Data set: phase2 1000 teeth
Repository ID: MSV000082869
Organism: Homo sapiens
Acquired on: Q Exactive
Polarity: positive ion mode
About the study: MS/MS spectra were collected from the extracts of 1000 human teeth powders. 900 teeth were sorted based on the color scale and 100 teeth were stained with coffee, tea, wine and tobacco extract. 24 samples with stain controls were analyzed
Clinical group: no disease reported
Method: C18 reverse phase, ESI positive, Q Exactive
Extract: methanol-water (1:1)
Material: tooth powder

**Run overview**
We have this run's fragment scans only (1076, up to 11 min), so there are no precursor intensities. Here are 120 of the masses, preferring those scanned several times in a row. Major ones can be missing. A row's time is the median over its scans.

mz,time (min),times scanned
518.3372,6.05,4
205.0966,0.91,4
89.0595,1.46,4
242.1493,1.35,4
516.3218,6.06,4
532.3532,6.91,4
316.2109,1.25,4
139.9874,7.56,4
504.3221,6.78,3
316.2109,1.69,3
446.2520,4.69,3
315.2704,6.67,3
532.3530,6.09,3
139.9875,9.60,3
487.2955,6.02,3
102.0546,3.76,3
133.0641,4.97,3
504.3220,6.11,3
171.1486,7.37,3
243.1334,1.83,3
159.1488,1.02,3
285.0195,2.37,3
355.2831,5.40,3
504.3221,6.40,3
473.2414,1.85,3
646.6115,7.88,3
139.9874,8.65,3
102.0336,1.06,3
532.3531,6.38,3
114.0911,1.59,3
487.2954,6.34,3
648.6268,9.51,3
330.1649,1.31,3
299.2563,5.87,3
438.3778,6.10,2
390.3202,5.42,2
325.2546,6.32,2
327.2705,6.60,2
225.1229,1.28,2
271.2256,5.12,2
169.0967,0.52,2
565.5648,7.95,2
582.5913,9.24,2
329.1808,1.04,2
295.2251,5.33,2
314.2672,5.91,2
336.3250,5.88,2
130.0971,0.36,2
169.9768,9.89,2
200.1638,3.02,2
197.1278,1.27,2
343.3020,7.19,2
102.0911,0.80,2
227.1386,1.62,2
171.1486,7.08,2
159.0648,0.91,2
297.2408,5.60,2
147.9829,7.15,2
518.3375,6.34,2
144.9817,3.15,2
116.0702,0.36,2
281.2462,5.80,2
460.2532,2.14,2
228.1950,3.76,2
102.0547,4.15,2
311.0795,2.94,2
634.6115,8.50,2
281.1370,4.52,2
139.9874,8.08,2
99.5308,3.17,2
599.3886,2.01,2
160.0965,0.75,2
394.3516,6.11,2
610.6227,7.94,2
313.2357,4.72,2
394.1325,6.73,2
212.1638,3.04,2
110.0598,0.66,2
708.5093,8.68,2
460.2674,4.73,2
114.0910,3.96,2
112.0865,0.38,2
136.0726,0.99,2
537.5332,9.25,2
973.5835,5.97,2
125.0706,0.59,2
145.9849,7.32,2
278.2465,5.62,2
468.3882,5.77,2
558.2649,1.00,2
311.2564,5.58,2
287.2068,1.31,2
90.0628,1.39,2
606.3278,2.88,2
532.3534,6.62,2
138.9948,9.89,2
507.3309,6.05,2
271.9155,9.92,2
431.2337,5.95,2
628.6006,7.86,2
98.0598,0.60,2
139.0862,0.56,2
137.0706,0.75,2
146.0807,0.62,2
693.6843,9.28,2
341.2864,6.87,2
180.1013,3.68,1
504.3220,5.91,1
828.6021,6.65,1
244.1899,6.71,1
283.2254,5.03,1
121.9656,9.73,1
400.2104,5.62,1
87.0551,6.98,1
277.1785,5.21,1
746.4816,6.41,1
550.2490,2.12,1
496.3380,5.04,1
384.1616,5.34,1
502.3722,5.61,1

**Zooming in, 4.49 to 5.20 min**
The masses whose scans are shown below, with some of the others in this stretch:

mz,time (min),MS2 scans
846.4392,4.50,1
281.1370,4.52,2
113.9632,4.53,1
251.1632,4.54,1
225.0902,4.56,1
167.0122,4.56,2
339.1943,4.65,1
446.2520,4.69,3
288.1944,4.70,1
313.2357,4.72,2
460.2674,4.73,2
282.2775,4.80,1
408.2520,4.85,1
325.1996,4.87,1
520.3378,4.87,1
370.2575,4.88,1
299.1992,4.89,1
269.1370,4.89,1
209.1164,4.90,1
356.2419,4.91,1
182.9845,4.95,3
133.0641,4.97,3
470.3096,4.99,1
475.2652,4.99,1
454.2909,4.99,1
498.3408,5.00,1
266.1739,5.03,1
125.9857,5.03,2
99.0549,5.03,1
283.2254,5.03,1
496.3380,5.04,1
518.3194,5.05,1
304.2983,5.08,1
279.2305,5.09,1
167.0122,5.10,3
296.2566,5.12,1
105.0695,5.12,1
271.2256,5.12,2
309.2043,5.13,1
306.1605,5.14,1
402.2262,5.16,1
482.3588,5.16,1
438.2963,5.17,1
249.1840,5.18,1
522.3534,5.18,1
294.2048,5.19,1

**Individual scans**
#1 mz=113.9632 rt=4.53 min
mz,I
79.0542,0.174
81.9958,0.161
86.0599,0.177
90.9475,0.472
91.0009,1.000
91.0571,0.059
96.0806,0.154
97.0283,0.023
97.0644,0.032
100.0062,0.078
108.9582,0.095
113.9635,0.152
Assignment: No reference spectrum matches. No confident formula.

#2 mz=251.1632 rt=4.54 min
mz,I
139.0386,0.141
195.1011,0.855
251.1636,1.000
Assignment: Tentatively 3,5-Di-Tert-Butyl-4-Hydroxybenzoic Acid, CC(C)(C)c1cc(C(=O)O)cc(C(C)(C)C)c1O (C15H22O3, [M+H]+).
Peaks: 251.1636: C15H23O3+ precursor; 195.1011: C11H15O3+ loss of C4H8; 139.0386: C7H7O3+ loss of C8H16
Chance of each structure for C15H22O3 [M+H]+: 3,5-Di-Tert-Butyl-4-Hydroxybenzoic Acid, CC(C)(C)c1cc(C(=O)O)cc(C(C)(C)C)c1O (0.57); something else (0.43)

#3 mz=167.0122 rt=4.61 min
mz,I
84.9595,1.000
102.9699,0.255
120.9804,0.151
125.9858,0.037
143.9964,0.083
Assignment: Reads as inorganic or metal-containing ion.

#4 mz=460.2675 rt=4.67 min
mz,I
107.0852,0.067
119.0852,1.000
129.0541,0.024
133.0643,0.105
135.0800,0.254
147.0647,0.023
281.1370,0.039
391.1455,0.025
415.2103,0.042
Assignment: Tentatively N=C(N)c1ccc(OCCCC2CCN(CCCOc3ccc(C(=N)N)cc3)CC2)cc1 (C25H35N5O2, [M+Na]+). A better scan would help confirm this.
Peaks: 415.2103: C23H28N4NaO2+ loss of C2H7N; 135.0800: C9H11O+; 133.0643: C9H9O+; 119.0852: C9H11+; 107.0852: C8H11+
Chance of each structure for C25H35N5O2 [M+Na]+: N=C(N)c1ccc(OCCCC2CCN(CCCOc3ccc(C(=N)N)cc3)CC2)cc1 (0.59); something else (0.41)

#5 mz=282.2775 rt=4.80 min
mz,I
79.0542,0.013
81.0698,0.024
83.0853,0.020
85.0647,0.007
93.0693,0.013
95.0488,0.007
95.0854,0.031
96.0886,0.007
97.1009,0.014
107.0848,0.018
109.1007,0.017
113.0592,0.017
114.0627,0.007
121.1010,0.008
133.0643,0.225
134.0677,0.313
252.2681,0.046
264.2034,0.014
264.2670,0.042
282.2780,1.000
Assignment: Ion formula probably C18H36NO+.

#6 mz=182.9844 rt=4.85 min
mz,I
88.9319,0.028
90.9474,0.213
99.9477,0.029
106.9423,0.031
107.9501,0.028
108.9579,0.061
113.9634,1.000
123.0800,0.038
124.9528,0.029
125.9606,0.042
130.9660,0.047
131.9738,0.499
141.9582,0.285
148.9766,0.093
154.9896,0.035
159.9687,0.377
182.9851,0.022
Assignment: Reads as inorganic or metal-containing ion.

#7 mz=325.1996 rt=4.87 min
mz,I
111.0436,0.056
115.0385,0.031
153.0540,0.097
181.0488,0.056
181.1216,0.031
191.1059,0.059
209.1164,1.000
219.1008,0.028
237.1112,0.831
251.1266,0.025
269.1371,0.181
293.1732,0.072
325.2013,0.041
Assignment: Likely formula C18H28O5 ([M+H]+, ion C18H29O5+).
Peaks: 325.2013: C18H29O5+ precursor; 293.1732: C17H25O4+ loss of CH4O; 269.1371: C14H21O5+ loss of C4H8; 237.1112: C13H17O4+ loss of C5H12O; 209.1164: C12H17O3+ loss of C6H12O2; 191.1059: C12H15O2+ loss of C6H14O3; 181.0488: C9H9O4+ loss of C9H20O; 153.0540: C8H9O3+ loss of C10H20O2; 111.0436: C6H7O2+

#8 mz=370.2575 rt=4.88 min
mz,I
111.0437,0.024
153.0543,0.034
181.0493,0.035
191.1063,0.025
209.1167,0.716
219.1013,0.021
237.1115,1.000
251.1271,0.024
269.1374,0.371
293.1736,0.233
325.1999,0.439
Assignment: Ion formula probably C20H36NO5+.
Peaks: 325.1999: C18H29O5+ loss of C2H7N; 293.1736: C17H25O4+; 269.1374: C14H21O5+ loss of C6H15N; 209.1167: C12H17O3+ loss of C8H19NO2

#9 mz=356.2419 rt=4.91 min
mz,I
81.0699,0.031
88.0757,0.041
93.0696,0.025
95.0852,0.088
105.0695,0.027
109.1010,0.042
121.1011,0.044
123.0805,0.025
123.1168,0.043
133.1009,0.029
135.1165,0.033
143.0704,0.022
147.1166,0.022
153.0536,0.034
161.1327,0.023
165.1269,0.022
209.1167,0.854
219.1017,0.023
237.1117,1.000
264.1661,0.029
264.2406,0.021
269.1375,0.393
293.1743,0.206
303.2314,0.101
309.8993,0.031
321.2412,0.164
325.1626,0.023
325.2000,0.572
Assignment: Likely formula C19H30O5 ([M+NH4]+, ion C19H34NO5+). A better scan would help confirm this.
Peaks: 325.2000: C18H29O5+ loss of CH5N; 293.1743: C17H25O4+; 269.1375: C14H21O5+ loss of C5H13N; 209.1167: C12H17O3+ loss of C7H17NO2; 123.1168: C9H15+; 121.1011: C9H13+; 109.1010: C8H13+; 95.0852: C7H11+

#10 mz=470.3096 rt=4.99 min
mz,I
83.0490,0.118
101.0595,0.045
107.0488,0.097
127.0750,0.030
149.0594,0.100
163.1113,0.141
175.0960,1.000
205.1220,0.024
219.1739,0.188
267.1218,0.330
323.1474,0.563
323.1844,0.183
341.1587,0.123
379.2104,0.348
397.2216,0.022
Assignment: Likely formula C25H40O7 ([M+NH4]+, ion C25H44NO7+).
Peaks: 341.1587: C17H25O7+ loss of C8H19N; 323.1844: C18H27O5+ loss of C7H17NO2; 267.1218: C14H19O5+; 219.1739: C15H23O+; 175.0960: C8H15O4+; 163.1113: C11H15O+; 149.0594: C9H9O2+; 107.0488: C7H7O+; 101.0595: C5H9O2+; 83.0490: C5H7O+
Chance of each structure for C25H40O7 [M+NH4]+: CCC(=O)OCC(CO)(CO)COC(=O)CCc1cc(C(C)(C)C)c(O)c(C(C)(C)C)c1 (in silico) (0.20); something else (0.80)

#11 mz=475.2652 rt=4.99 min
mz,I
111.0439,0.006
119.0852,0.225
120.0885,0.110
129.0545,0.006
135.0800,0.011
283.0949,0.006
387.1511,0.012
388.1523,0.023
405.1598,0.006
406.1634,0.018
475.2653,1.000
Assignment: Elutes with scan 10, and together they fit one molecule, C25H40O7, as [M+NH4]+ there and [M+Na]+ here. The ion is then C25H40NaO7+.
Peaks: 475.2653: C25H40NaO7+ precursor; 135.0800: C9H11O+; 119.0852: C9H11+

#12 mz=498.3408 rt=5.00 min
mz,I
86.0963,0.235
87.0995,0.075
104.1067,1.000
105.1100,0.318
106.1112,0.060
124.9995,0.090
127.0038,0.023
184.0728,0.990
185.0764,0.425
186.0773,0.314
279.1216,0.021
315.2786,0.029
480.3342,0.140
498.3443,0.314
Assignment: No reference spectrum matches. No confident formula. Fragments with one fitting formula: 104.1067 C5H14NO+, 86.0963 C5H12N+. Commonly read as 104.1067 (choline), though other structures fit.

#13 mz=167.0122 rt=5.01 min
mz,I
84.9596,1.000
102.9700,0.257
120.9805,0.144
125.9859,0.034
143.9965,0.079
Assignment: Reads as inorganic or metal-containing ion.

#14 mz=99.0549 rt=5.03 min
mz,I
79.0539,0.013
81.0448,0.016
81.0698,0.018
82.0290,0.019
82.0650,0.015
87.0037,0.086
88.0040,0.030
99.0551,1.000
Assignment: Likely formula C4H6N2O ([M+H]+, ion C4H7N2O+).

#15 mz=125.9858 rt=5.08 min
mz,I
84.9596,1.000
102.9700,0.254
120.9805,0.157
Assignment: Likely calcium adduct ion: CaC3H4NO2+.

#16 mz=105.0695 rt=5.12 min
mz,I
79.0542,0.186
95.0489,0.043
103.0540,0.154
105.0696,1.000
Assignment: Composition C8H9+; not identified further.

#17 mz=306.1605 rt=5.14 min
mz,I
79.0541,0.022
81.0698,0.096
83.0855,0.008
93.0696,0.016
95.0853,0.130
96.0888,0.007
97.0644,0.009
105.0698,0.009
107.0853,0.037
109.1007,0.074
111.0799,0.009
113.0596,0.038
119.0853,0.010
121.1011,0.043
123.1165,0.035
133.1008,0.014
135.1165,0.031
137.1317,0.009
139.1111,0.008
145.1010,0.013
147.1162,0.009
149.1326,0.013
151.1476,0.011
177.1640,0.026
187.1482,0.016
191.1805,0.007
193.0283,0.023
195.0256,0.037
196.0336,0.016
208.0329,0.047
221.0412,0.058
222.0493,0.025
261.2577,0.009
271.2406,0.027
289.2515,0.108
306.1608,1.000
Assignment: Ion formula probably C18H25ClNO+.
Peaks: 306.1608: C18H25ClNO+ precursor; 193.0283: C10H8ClNO+•; 187.1482: C14H19+ loss of C4H6ClNO; 177.1640: C13H21+ loss of C5H4ClNO; 151.1476: C11H19+ loss of C7H6ClNO; 149.1326: C11H17+ loss of C7H8ClNO; 147.1162: C11H15+ loss of C7H10ClNO; 145.1010: C11H13+ loss of C7H12ClNO; 139.1111: C9H15O+ loss of C9H10ClN; 137.1317: C10H17+ loss of C8H8ClNO; 135.1165: C10H15+ loss of C8H10ClNO; 133.1008: C10H13+ loss of C8H12ClNO; 123.1165: C9H15+ loss of C9H10ClNO; 121.1011: C9H13+ loss of C9H12ClNO; 119.0853: C9H11+ loss of C9H14ClNO; 111.0799: C7H11O+ loss of C11H14ClN; 109.1007: C8H13+ loss of C10H12ClNO; 107.0853: C8H11+ loss of C10H14ClNO; 105.0698: C8H9+; 97.0644: C6H9O+; 95.0853: C7H11+; 93.0696: C7H9+; 83.0855: C6H11+; 81.0698: C6H9+; 79.0541: C6H7+

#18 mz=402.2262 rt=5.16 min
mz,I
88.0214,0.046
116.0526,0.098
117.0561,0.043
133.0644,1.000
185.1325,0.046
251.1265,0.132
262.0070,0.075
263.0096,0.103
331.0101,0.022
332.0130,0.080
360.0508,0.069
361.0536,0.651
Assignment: Likely formula C23H28O5 ([M+NH4]+, ion C23H32NO5+). A better scan would help confirm this.
Peaks: 251.1265: C14H19O4+ loss of C9H13NO; 185.1325: C14H17+; 133.0644: C9H9O+
Chance of each structure for C23H28O5 [M+NH4]+: C=C(C)C(=O)OCCOc1ccc(C(C)(C)c2ccc(OCCO)cc2)cc1 (in silico) (0.18); something else (0.82)

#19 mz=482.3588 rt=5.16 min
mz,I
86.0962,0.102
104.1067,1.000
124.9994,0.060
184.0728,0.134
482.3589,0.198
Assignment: Likely the lipid LPC O-16:0 (C24H52NO6P, [M+H]+).
Peaks: 482.3589: C24H53NO6P+ precursor; 184.0728: C5H15NO4P+; 124.9994: C2H6O4P+; 104.1067: C5H14NO+; 86.0962: C5H12N+

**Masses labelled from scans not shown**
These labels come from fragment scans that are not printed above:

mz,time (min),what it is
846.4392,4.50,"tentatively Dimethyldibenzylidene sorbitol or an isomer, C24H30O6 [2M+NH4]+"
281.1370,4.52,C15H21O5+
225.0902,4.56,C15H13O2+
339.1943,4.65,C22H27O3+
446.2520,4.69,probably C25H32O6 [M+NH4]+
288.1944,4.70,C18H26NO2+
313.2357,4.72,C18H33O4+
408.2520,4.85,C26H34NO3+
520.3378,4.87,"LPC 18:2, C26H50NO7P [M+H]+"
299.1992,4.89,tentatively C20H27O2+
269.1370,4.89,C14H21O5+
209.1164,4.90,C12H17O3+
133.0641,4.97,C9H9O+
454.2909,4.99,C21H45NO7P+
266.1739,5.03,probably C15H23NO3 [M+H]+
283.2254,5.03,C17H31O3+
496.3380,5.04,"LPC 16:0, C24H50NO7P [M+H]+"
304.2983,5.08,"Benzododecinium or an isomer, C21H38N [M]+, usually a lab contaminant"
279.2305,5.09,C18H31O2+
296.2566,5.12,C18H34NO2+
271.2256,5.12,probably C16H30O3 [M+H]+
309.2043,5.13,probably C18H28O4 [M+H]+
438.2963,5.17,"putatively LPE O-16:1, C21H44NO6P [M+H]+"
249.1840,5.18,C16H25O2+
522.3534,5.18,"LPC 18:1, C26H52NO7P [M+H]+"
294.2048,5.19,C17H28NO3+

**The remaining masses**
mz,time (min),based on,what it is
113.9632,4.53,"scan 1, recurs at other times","unlabelled (perhaps background, or a peak's tail)"
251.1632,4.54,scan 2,"tentatively 3,5-Di-Tert-Butyl-4-Hydroxybenzoic Acid, C15H22O3 [M+H]+, usually a lab contaminant"
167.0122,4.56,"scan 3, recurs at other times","probably an inorganic or metal-containing ion (perhaps background, or a peak's tail)"
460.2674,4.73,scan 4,"tentatively N=C(N)c1ccc(OCCCC2CCN(CCCOc3ccc(C(=N)N)cc3)CC2)cc1, C25H35N5O2 [M+Na]+"
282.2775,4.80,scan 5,tentatively C18H36NO+
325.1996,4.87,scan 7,probably C18H28O5 [M+H]+
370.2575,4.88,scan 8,tentatively C20H36NO5+
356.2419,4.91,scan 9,probably C19H30O5 [M+NH4]+
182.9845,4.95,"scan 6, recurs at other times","probably an inorganic or metal-containing ion (perhaps background, or a peak's tail)"
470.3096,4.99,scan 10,probably C25H40O7 [M+NH4]+
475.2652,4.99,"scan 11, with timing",probably [M+Na]+ of the molecule that gives 470.3096 (C25H40O7)
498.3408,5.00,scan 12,unlabelled
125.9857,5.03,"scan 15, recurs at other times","probably a calcium adduct ion (perhaps background, or a peak's tail)"
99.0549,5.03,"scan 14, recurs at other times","probably C4H6N2O [M+H]+ (perhaps background, or a peak's tail)"
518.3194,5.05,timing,probably [M+Na]+ of the molecule that gives 496.3380 (LPC 16:0)
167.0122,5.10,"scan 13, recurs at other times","probably an inorganic or metal-containing ion (perhaps background, or a peak's tail)"
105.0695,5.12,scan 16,probably C8H9+
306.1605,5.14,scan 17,tentatively C18H25ClNO+
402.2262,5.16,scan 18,probably C23H28O5 [M+NH4]+
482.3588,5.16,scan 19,"likely LPC O-16:0, C24H52NO6P [M+H]+"

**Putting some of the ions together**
- At 4.99 min, 2 masses probably come from one molecule, C25H40O7: 470.3096 [M+NH4]+ and 475.2652 [M+Na]+.
- At 5.04 min, 2 masses probably come from one molecule, LPC 16:0 (C24H50NO7P): 496.3380 [M+H]+ and 518.3194 [M+Na]+.